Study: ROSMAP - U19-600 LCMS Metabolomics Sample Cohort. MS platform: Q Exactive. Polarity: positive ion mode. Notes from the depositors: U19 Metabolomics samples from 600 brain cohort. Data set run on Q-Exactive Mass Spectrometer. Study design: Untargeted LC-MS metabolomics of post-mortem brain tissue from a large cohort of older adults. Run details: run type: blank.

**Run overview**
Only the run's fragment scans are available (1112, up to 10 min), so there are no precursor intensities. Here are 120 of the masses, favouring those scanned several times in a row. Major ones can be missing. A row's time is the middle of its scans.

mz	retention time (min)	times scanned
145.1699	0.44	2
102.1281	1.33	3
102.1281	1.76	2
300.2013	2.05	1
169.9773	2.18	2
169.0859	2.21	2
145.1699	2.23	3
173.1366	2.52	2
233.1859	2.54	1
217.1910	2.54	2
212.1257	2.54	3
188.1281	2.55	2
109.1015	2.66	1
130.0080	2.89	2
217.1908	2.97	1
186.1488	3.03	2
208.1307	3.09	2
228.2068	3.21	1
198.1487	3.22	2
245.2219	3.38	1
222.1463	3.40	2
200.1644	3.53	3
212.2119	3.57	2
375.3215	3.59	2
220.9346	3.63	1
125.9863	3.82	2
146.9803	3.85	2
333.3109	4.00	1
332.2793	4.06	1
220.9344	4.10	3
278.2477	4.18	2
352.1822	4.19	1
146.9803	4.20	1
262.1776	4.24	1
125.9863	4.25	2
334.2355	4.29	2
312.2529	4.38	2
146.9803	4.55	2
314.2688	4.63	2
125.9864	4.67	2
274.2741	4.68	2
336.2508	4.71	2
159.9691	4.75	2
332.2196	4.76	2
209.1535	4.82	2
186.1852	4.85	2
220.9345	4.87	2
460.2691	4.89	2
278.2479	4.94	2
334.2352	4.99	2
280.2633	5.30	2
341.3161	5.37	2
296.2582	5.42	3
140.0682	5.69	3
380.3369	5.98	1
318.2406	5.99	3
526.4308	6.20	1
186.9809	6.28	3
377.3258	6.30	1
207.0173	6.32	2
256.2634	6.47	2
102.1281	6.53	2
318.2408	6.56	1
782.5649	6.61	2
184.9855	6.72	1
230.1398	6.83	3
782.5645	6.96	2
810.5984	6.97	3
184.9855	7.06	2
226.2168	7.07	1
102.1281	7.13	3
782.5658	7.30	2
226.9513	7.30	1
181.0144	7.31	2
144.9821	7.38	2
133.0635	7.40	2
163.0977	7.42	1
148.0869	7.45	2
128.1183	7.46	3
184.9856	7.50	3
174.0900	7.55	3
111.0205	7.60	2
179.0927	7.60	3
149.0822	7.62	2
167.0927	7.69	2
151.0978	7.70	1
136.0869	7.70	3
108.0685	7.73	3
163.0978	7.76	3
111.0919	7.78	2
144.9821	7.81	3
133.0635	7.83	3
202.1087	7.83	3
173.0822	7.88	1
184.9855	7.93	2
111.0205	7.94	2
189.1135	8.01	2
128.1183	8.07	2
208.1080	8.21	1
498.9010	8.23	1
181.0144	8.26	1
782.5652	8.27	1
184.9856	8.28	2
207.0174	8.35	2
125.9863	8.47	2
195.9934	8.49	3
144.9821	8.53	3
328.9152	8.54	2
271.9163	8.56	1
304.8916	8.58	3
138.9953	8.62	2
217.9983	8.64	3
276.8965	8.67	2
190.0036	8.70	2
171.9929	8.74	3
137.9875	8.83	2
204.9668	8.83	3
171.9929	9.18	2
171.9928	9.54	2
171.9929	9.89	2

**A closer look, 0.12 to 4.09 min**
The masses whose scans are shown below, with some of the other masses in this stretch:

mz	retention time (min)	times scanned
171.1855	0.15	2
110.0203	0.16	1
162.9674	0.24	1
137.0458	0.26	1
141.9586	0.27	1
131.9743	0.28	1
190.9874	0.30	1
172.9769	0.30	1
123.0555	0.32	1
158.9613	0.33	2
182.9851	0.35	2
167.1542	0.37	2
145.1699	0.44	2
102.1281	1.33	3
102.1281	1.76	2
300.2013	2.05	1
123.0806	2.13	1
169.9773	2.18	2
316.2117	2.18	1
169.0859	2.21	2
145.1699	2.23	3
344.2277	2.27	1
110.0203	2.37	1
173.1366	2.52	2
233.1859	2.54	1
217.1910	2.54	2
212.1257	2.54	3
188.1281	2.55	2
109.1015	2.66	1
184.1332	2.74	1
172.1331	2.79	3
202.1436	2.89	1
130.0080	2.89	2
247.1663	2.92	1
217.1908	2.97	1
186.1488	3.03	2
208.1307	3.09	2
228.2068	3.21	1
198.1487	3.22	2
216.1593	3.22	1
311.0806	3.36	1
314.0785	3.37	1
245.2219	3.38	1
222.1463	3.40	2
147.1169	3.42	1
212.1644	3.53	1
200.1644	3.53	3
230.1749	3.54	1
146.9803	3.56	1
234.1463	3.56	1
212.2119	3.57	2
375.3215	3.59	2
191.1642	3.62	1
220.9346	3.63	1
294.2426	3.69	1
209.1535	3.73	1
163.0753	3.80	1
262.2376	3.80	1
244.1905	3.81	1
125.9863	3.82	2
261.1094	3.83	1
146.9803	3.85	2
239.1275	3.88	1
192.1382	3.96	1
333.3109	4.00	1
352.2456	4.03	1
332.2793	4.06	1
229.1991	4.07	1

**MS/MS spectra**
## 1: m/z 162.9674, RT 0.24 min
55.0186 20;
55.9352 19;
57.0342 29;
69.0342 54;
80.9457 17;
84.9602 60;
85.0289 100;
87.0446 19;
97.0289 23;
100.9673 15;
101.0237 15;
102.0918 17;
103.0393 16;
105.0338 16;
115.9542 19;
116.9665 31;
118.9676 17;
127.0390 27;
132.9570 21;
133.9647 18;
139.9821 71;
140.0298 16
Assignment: Likely inorganic or metal-containing ion. This scan alone may not settle the call.

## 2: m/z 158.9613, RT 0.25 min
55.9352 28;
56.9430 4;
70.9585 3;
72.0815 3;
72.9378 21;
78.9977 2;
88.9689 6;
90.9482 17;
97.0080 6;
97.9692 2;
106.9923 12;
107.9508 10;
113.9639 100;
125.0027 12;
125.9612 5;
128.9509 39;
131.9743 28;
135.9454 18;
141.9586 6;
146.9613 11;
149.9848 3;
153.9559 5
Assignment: Likely salt cluster ion.

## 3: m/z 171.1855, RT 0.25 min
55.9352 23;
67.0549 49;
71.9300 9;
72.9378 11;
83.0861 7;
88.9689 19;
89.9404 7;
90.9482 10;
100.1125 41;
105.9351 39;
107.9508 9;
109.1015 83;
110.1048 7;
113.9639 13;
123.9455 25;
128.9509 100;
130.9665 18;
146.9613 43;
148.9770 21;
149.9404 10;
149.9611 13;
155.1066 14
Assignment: Likely inorganic or metal-containing ion.

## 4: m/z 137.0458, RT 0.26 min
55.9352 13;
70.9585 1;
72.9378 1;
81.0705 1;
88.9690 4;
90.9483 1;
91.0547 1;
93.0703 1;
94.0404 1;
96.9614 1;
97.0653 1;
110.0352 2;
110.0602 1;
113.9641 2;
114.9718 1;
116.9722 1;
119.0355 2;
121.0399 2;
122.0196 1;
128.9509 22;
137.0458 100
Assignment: Ion formula C5H5N4O+; adduct and structure open. This scan alone may not settle the call.

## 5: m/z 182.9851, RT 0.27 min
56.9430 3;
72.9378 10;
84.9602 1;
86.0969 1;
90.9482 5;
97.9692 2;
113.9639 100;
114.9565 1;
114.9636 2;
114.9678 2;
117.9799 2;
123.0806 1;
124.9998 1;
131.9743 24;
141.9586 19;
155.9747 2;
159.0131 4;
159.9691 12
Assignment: Likely inorganic or metal-containing ion.

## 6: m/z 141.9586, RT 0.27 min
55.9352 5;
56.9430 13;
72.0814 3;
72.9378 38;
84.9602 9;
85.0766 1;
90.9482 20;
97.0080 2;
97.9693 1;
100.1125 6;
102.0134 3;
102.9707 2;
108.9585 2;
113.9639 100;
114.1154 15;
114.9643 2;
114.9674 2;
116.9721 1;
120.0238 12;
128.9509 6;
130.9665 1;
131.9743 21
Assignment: Likely inorganic or metal-containing ion.

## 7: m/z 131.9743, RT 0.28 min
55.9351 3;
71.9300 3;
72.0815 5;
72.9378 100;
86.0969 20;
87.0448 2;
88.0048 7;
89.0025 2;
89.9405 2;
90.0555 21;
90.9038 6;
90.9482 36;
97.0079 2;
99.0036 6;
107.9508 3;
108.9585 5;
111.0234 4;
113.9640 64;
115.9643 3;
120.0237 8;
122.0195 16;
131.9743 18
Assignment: Probably not a sample metabolite as such: iron adduct ion, FeC2H6NO2+.

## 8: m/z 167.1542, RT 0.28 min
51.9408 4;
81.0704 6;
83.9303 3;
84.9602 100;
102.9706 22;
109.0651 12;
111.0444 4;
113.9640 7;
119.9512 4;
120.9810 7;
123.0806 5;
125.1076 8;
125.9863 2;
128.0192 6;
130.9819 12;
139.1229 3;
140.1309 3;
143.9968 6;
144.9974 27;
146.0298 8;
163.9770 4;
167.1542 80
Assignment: Best ion formula, uncertain: C10H19N2+. This spectrum alone may not be enough to confirm it. Much of the strong signal is not assigned to this ion.

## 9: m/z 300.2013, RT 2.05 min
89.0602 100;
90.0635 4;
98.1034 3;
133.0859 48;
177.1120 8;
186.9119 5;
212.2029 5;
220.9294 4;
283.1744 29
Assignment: Hexaethylene glycol, OCCOCCOCCOCCOCCOCCO; C12H26O7, [M+NH4]+. No standard was run. Class: Organooxygen compounds.
Structure candidates for C12H26O7 [M+NH4]+, most likely first:
Hexaethylene glycol, OCCOCCOCCOCCOCCOCCO: 93%
other: 7%
Annotated peaks:
133.0859 C6H13O3+ (*CCOCCOCCO)
89.0602 C4H9O2+ (*CCOCCO)

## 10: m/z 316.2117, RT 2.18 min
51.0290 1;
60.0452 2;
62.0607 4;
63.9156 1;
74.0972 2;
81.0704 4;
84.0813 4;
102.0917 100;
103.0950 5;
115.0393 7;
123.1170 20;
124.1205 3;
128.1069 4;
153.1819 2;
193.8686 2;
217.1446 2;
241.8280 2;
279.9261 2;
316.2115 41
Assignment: Ion C16H30NO5+, likely [M+H]+ of C16H29NO5; structure open. Class: Fatty Acyls.
Structure candidates for C16H29NO5 [M+H]+, most likely first:
COC(=O)CCC(=O)OCCN1C(C)(C)CC(O)CC1(C)C: 11%
CC1(C)CC(OC(=O)CCCC(=O)O)CC(C)(C)N1CCO (in silico): 3%
COC(=O)CCC(=O)OC1CC(C)(C)N(CCO)C(C)(C)C1 (in silico): 3%
other: 83%
Annotated peaks:
316.2115 C16H30NO5+ precursor
123.1170 C9H15+ (loss of C7H15NO5)
115.0393 C5H7O3+
102.0917 C5H12NO+
81.0704 C6H9+
62.0607 C2H8NO+

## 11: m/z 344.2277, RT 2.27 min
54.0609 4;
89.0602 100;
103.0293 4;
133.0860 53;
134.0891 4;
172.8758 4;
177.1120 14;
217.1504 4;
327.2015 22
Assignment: heptaethylene glycol, OCCOCCOCCOCCOCCOCCOCCO; C14H30O8, [M+NH4]+. No standard was run. Class: Organooxygen compounds.
Structure candidates for C14H30O8 [M+NH4]+, most likely first:
heptaethylene glycol, OCCOCCOCCOCCOCCOCCOCCO: 95%
other: 5%
Annotated peaks:
327.2015 C14H31O8+ (loss of NH3)
177.1120 C8H17O4+ (*CCOCCOCCOCCO)
133.0860 C6H13O3+ (*CCOCCOCCO)
89.0602 C4H9O2+ (*CCOCCO)

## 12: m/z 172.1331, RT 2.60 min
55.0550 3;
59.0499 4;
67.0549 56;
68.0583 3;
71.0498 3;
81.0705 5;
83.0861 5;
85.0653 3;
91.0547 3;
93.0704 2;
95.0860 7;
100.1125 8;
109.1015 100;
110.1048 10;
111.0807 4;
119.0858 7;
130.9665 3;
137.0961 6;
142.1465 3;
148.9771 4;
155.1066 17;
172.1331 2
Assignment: Ion formula C9H18NO2+; adduct and structure open.
Annotated peaks:
172.1331 C9H18NO2+ precursor
155.1066 C9H15O2+ (loss of NH3)
137.0961 C9H13O+ (loss of H2O + NH3)
119.0858 C9H11+ (loss of 2 H2O + NH3)
111.0807 C7H11O+ (loss of C2H7NO)
109.1015 C8H13+ (loss of CH5NO2)
95.0860 C7H11+ (loss of C2H7NO2)
83.0861 C6H11+ (loss of C3H7NO2)
81.0705 C6H9+ (loss of C3H9NO2)
67.0549 C5H7+ (loss of C4H11NO2)

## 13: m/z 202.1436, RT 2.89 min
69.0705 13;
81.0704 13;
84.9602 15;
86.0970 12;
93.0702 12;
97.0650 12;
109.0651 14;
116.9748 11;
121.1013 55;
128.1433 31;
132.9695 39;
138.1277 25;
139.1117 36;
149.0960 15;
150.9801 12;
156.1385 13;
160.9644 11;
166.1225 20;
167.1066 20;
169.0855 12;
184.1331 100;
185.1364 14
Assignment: Ion formula C10H20NO3+; adduct and structure open.
Annotated peaks:
184.1331 C10H18NO2+ (loss of H2O)
167.1066 C10H15O2+ (loss of H2O + NH3)
166.1225 C10H16NO+ (loss of 2 H2O)
156.1385 C9H18NO+ (loss of CH2O2)
149.0960 C10H13O+ (loss of 2 H2O + NH3)
139.1117 C9H15O+ (loss of CH5NO2)
138.1277 C9H16N+ (loss of CH2O2 + H2O)
128.1433 C8H18N+ (loss of C2H2O3)
121.1013 C9H13+
109.0651 C7H9O+
97.0650 C6H9O+ (loss of C4H11NO2)
93.0702 C7H9+
86.0970 C5H12N+ (loss of C5H8O3)
81.0704 C6H9+ (loss of C4H11NO3)
69.0705 C5H9+ (loss of C5H11NO3)

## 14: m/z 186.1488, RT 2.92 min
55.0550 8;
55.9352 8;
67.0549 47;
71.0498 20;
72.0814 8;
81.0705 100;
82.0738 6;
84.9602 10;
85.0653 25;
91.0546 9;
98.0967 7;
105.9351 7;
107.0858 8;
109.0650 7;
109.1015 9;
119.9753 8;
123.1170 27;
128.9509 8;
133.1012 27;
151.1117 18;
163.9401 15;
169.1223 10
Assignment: Ion formula C10H20NO2+; adduct and structure open.
Annotated peaks:
169.1223 C10H17O2+ (loss of NH3)
151.1117 C10H15O+ (loss of H2O + NH3)
133.1012 C10H13+ (loss of 2 H2O + NH3)
123.1170 C9H15+ (loss of CH5NO2)
109.1015 C8H13+ (loss of C2H7NO2)
109.0650 C7H9O+
107.0858 C8H11+
91.0546 C7H7+
85.0653 C5H9O+ (loss of C5H11NO)
81.0705 C6H9+ (loss of C4H11NO2)
71.0498 C4H7O+ (loss of C6H13NO)
67.0549 C5H7+ (loss of C5H13NO2)
55.0550 C4H7+ (loss of C6H13NO2)

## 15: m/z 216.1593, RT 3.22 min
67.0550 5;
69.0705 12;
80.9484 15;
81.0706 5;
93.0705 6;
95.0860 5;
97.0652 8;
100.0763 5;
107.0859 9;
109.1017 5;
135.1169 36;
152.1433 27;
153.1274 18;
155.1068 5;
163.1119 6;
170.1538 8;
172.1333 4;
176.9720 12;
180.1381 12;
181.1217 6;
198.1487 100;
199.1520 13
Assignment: Ion C11H22NO3+, likely [M+H]+ of C11H21NO3; structure open.
Structure candidates for C11H21NO3 [M+H]+, most likely first:
11-amino-11-oxoundecanoic acid, NC(=O)CCCCCCCCCC(=O)O (in silico): 17%
other: 83%
Annotated peaks:
198.1487 C11H20NO2+ (loss of H2O)
180.1381 C11H18NO+ (loss of 2 H2O)
172.1333 C9H18NO2+ (loss of C2H4O)
170.1538 C10H20NO+ (loss of CH2O2)
163.1119 C11H15O+ (loss of 2 H2O + NH3)
155.1068 C9H15O2+ (loss of C2H7NO)
153.1274 C10H17O+ (loss of CH5NO2)
152.1433 C10H18N+ (loss of CH2O2 + H2O)
135.1169 C10H15+
109.1017 C8H13+ (loss of C3H9NO3)
107.0859 C8H11+
100.0763 C5H10NO+ (loss of C6H12O2)
97.0652 C6H9O+ (loss of C5H13NO2)
95.0860 C7H11+ (loss of C4H11NO3)
93.0705 C7H9+
81.0706 C6H9+ (loss of C5H13NO3)
69.0705 C5H9+ (loss of C6H13NO3)
67.0550 C5H7+ (loss of C6H15NO3)

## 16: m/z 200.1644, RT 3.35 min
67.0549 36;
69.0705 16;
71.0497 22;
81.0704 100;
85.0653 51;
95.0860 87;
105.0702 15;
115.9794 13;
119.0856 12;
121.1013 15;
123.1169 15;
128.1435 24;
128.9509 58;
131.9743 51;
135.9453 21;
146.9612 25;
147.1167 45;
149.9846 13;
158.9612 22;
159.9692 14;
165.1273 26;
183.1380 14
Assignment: Ion formula C11H22NO2+; adduct and structure open.
Annotated peaks:
183.1380 C11H19O2+ (loss of NH3)
165.1273 C11H17O+ (loss of H2O + NH3)
147.1167 C11H15+ (loss of 2 H2O + NH3)
123.1169 C9H15+ (loss of C2H7NO2)
121.1013 C9H13+
119.0856 C9H11+
105.0702 C8H9+
95.0860 C7H11+ (loss of C4H11NO2)
85.0653 C5H9O+ (loss of C6H13NO)
81.0704 C6H9+ (loss of C5H13NO2)
71.0497 C4H7O+ (loss of C7H15NO)
69.0705 C5H9+ (loss of C6H13NO2)
67.0549 C5H7+ (loss of C6H15NO2)

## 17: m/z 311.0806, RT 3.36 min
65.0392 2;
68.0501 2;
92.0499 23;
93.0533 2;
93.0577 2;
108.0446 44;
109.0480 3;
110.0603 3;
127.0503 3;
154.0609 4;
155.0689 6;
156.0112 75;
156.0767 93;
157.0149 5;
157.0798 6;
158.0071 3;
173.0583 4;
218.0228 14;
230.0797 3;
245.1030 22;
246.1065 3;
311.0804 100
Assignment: Sulfadimethoxine, C12H14N4O4S, [M+H]+, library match (level 2). SMILES COc1cc(NS(=O)(=O)c2ccc(N)cc2)nc(OC)n1 Ambiguous: Sulfadoxine (COc1ncnc(NS(=O)(=O)c2ccc(N)cc2)c1OC) fits too. Belongs to Benzenoids / Benzene and substituted derivatives.
Annotated peaks:
311.0804 C12H15N4O4S+ precursor
245.1030 C12H13N4O2+ (loss of H2O2S)
218.0228 C6H8N3O4S+ (loss of C6H7N)
156.0767 C6H10N3O2+ (loss of C6H5NO2S)
156.0112 C6H6NO2S+ (loss of C6H9N3O2)
154.0609 C6H8N3O2+ (loss of C6H7NO2S)
127.0503 C5H7N2O2+ (loss of C7H8N2O2S)
110.0603 C6H8NO+
108.0446 C6H6NO+
92.0499 C6H6N+
65.0392 C5H5+

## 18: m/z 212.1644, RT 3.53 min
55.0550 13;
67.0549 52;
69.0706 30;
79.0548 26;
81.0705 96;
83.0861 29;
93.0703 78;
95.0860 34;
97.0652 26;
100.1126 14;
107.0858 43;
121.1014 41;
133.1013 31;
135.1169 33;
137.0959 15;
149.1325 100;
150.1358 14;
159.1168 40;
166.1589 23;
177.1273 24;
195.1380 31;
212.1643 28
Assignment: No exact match. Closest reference: Dodecanedioic acid, O=C(O)CCCCCCCCCCC(=O)O ([M+H-H2O]+ 213.1485), shifted by -0.9840 (+HN -O). 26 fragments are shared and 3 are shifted. That gives C12H22NO2+. Probably O replaced by NH (such as acid to amide); the site is not known. The scaffold is a hypothesis.
Annotated peaks:
212.1643 C12H22NO2+ precursor
166.1589 C11H20N+ (loss of CH2O2)
159.1168 C12H15+ (loss of 2 H2O + NH3)
149.1325 C11H17+ (loss of CH5NO2)
135.1169 C10H15+ (loss of C2H7NO2)
133.1013 C10H13+
121.1014 C9H13+ (loss of C3H9NO2)
107.0858 C8H11+ (loss of C4H11NO2)
97.0652 C6H9O+ (loss of C6H13NO)
95.0860 C7H11+ (loss of C5H11NO2)
93.0703 C7H9+ (loss of C5H13NO2)
83.0861 C6H11+ (loss of C6H11NO2)
81.0705 C6H9+ (loss of C6H13NO2)
79.0548 C6H7+ (loss of C6H15NO2)
69.0706 C5H9+ (loss of C7H13NO2)
67.0549 C5H7+ (loss of C7H15NO2)
55.0550 C4H7+ (loss of C8H15NO2)

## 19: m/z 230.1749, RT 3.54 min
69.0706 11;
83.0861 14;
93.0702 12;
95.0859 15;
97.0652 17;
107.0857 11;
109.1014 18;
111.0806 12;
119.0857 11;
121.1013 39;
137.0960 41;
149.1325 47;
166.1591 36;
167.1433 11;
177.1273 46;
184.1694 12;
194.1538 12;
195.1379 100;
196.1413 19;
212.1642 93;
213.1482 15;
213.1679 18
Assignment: Ion formula C12H24NO3+; adduct and structure open.
Annotated peaks:
213.1482 C12H21O3+ (loss of NH3)
212.1642 C12H22NO2+ (loss of H2O)
195.1379 C12H19O2+ (loss of H2O + NH3)
194.1538 C12H20NO+ (loss of 2 H2O)
184.1694 C11H22NO+ (loss of CH2O2)
177.1273 C12H17O+ (loss of 2 H2O + NH3)
167.1433 C11H19O+ (loss of CH5NO2)
166.1591 C11H20N+ (loss of CH2O2 + H2O)
149.1325 C11H17+
137.0960 C9H13O+
121.1013 C9H13+
119.0857 C9H11+
111.0806 C7H11O+ (loss of C5H13NO2)
109.1014 C8H13+ (loss of C4H11NO3)
107.0857 C8H11+
97.0652 C6H9O+ (loss of C6H15NO2)
95.0859 C7H11+ (loss of C5H13NO3)
93.0702 C7H9+
83.0861 C6H11+ (loss of C6H13NO3)
69.0706 C5H9+ (loss of C7H15NO3)

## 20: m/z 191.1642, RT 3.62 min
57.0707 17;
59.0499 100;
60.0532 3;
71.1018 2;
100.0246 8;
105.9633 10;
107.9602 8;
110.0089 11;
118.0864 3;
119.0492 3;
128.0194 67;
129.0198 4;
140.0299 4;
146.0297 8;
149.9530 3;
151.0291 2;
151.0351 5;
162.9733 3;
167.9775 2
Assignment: Ion C10H23O3+, likely [M+H]+ of C10H22O3; structure open. Class: Organooxygen compounds.
Structure candidates for C10H22O3 [M+H]+, most likely first:
1-(1-butoxypropan-2-yloxy)propan-2-ol, CCCCOCC(C)OCC(C)O: 27%
2-(2-butoxypropoxy)propan-1-ol, CCCCOC(C)COC(C)CO: 5%
3-(3-butoxypropoxy)propan-1-ol, CCCCOCCCOCCCO (in silico): 3%
1-(2-butoxypropoxy)propan-2-ol, CCCCOC(C)COCC(C)O: 3%
other: 62%
Annotated peaks:
59.0499 C3H7O+ (loss of C7H16O2)
57.0707 C4H9+ (loss of C6H14O3)

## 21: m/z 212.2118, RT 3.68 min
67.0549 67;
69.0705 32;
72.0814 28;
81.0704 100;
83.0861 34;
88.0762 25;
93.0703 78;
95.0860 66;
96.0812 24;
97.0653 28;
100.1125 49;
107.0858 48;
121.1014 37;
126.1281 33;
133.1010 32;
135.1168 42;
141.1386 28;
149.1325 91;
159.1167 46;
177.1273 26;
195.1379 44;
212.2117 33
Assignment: Ion formula C12H26N3+; adduct and structure open. Another ion of the same compound would help confirm this.
Annotated peaks:
212.2117 C12H26N3+ precursor
141.1386 C8H17N2+ (loss of C4H9N)
126.1281 C8H16N+ (loss of C4H10N2)
107.0858 C8H11+
100.1125 C6H14N+ (loss of C6H12N2)
96.0812 C6H10N+ (loss of C6H16N2)
95.0860 C7H11+ (loss of C5H15N3)
93.0703 C7H9+
83.0861 C6H11+ (loss of C6H15N3)
81.0704 C6H9+ (loss of C6H17N3)
72.0814 C4H10N+ (loss of C8H16N2)
69.0705 C5H9+ (loss of C7H17N3)
67.0549 C5H7+ (loss of C7H19N3)

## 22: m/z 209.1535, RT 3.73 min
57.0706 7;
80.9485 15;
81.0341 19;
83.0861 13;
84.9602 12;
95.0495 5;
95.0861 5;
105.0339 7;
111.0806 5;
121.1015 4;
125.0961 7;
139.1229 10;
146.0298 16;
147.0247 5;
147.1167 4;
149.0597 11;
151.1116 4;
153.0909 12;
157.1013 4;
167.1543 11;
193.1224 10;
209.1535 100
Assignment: Ion formula C13H21O2+; adduct and structure open.
Structure candidates for C13H20O2 [M+H]+, most likely first:
CC(=O)C=CC12OC1(C)CCCC2(C)C: 46%
Nectriatone C, CC(=O)C=CC1(C)C(C)CCC(=O)C1C: 3%
other: 51%
Annotated peaks:
209.1535 C13H21O2+ precursor
193.1224 C12H17O2+ (loss of CH4)
157.1013 C12H13+
153.0909 C9H13O2+ (loss of C4H8)
151.1116 C10H15O+ (loss of C3H6O)
147.1167 C11H15+ (loss of C2H6O2)
125.0961 C8H13O+ (loss of C5H8O)
121.1015 C9H13+ (loss of C4H8O2)
111.0806 C7H11O+ (loss of C6H10O)
105.0339 C7H5O+
95.0861 C7H11+ (loss of C6H10O2)
95.0495 C6H7O+ (loss of C7H14O)
83.0861 C6H11+ (loss of C7H10O2)
81.0341 C5H5O+ (loss of C8H16O)
57.0706 C4H9+ (loss of C9H12O2)

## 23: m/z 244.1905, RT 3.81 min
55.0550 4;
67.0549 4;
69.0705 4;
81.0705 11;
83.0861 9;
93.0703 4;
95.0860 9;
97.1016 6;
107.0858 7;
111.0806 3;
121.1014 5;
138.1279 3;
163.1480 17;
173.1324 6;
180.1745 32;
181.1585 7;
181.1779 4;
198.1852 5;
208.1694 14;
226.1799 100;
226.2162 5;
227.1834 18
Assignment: Ion C13H26NO3+, likely [M+H]+ of C13H25NO3; structure open. Class: Fatty Acyls.
Structure candidates for C13H25NO3 [M+H]+, most likely first:
13-amino-13-oxotridecanoic acid, NC(=O)CCCCCCCCCCCC(=O)O (in silico): 21%
other: 79%
Annotated peaks:
226.1799 C13H24NO2+ (loss of H2O)
208.1694 C13H22NO+ (loss of 2 H2O)
198.1852 C12H24NO+ (loss of CH2O2)
181.1585 C12H21O+ (loss of CH5NO2)
180.1745 C12H22N+ (loss of CH2O2 + H2O)
173.1324 C13H17+
163.1480 C12H19+
121.1014 C9H13+
107.0858 C8H11+
97.1016 C7H13+ (loss of C6H13NO3)
95.0860 C7H11+ (loss of C6H15NO3)
83.0861 C6H11+ (loss of C7H15NO3)
81.0705 C6H9+ (loss of C7H17NO3)
69.0705 C5H9+ (loss of C8H17NO3)

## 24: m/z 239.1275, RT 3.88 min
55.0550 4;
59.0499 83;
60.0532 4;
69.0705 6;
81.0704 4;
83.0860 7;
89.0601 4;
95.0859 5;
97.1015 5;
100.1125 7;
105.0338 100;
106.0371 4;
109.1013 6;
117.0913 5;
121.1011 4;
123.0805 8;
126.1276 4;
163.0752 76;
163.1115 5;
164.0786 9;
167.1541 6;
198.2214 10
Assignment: Ion C13H19O4+, likely [M+H]+ of C13H18O4; structure open. Class: Benzene and substituted derivatives.
Annotated peaks:
163.1115 C11H15O+ (loss of C2H4O3)
163.0752 C10H11O2+ (loss of C3H8O2)
123.0805 C8H11O+ (loss of C5H8O3)
117.0913 C6H13O2+ (loss of C7H6O2)
109.1013 C8H13+ (loss of C5H6O4)
105.0338 C7H5O+ (loss of C6H14O3)
97.1015 C7H13+ (loss of C6H6O4)
95.0859 C7H11+ (loss of C6H8O4)
83.0860 C6H11+ (loss of C7H8O4)
81.0704 C6H9+ (loss of C7H10O4)
69.0705 C5H9+ (loss of C8H10O4)
59.0499 C3H7O+ (loss of C10H12O3)
55.0550 C4H7+ (loss of C9H12O4)

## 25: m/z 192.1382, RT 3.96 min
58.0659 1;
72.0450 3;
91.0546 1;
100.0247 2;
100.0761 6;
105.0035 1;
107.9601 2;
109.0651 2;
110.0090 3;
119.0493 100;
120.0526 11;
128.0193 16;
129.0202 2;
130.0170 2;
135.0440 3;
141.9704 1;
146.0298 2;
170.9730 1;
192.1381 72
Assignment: Ion formula C12H18NO+; adduct and structure open. Class: Benzene and substituted derivatives.
Annotated peaks:
192.1381 C12H18NO+ precursor
119.0493 C8H7O+ (loss of C4H11N)
100.0761 C5H10NO+ (loss of C7H8)

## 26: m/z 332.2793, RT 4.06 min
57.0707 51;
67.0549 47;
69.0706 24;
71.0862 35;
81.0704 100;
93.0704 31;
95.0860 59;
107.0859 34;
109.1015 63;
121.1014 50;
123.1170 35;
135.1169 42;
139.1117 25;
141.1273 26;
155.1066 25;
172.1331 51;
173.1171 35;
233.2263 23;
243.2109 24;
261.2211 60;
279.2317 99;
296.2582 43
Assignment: Ion formula C18H38NO4+; adduct and structure open.
Annotated peaks:
296.2582 C18H34NO2+ (loss of 2 H2O)
279.2317 C18H31O2+ (loss of 2 H2O + NH3)
261.2211 C18H29O+
243.2109 C18H27+
233.2263 C17H29+
173.1171 C9H17O3+ (loss of C9H21NO)
172.1331 C9H18NO2+ (loss of C9H20O2)
155.1066 C9H15O2+
141.1273 C9H17O+ (loss of C9H21NO3)
139.1117 C9H15O+
135.1169 C10H15+
123.1170 C9H15+
121.1014 C9H13+
109.1015 C8H13+
107.0859 C8H11+
95.0860 C7H11+
93.0704 C7H9+
81.0704 C6H9+
71.0862 C5H11+
69.0706 C5H9+
67.0549 C5H7+
57.0707 C4H9+

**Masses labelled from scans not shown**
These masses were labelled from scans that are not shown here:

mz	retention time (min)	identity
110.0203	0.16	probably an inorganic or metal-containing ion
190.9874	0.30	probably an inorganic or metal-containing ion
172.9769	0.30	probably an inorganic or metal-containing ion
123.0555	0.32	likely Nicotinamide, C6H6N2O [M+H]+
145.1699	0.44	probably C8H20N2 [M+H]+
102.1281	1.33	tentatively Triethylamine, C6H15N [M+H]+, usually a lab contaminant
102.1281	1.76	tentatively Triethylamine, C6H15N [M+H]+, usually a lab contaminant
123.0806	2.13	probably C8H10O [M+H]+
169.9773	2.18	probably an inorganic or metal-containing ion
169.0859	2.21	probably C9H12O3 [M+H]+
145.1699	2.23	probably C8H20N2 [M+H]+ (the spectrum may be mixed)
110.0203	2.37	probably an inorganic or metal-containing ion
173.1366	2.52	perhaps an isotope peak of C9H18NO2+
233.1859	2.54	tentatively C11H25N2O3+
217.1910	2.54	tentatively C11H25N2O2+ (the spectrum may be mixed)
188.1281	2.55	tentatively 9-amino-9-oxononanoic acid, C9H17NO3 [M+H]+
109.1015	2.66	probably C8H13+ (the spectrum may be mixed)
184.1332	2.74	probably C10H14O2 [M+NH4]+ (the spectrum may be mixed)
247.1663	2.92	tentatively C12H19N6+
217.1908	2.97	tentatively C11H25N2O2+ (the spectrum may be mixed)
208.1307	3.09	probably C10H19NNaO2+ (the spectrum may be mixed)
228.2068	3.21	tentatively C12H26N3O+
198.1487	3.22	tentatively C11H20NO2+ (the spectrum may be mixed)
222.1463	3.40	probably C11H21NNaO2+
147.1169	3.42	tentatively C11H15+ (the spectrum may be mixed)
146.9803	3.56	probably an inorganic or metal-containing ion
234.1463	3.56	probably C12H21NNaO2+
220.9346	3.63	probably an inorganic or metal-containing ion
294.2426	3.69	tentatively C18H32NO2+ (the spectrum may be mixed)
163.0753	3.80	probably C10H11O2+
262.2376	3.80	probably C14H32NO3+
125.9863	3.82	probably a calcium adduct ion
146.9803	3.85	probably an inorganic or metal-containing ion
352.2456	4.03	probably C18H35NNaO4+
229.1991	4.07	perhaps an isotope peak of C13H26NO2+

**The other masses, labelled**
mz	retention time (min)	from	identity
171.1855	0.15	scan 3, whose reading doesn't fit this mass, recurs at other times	unknown (perhaps background, or a peak's tail)
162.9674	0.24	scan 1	probably an inorganic or metal-containing ion
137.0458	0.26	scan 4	probably C5H5N4O+
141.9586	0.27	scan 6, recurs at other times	probably an inorganic or metal-containing ion (perhaps background, or a peak's tail)
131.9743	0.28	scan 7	probably an iron adduct ion
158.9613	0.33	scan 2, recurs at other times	probably a salt cluster ion (perhaps background, or a peak's tail)
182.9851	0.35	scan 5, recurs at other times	probably an inorganic or metal-containing ion (perhaps background, or a peak's tail)
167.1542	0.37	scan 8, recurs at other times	tentatively C10H19N2+ (the spectrum may be mixed) (perhaps background, or a peak's tail)
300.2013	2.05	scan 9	Hexaethylene glycol, C12H26O7 [M+NH4]+, usually a lab contaminant
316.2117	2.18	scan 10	probably C16H29NO5 [M+H]+
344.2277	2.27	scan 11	heptaethylene glycol, C14H30O8 [M+NH4]+, usually a lab contaminant
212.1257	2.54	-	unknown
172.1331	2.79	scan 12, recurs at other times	C9H18NO2+ (perhaps background, or a peak's tail)
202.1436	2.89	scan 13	C10H20NO3+
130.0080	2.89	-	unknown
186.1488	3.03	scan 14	C10H20NO2+
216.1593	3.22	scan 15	probably C11H21NO3 [M+H]+
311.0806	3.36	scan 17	putatively Sulfadimethoxine or an isomer, C12H14N4O4S [M+H]+, often an added standard
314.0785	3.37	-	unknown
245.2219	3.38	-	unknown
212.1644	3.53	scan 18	C12H22NO2+
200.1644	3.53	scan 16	C11H22NO2+
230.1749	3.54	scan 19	C12H24NO3+
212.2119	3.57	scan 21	probably C12H26N3+
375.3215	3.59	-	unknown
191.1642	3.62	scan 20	probably C10H22O3 [M+H]+
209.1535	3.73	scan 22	C13H21O2+
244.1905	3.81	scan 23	probably C13H25NO3 [M+H]+
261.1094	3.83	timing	probably [M+Na]+ of the molecule that gives 239.1275 (C13H18O4)
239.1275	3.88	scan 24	probably C13H18O4 [M+H]+
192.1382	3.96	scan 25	C12H18NO+
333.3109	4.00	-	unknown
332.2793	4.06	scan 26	C18H38NO4+

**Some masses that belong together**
- At 3.88 min, 2 masses probably come from one molecule, C13H18O4: 239.1275 [M+H]+ and 261.1094 [M+Na]+.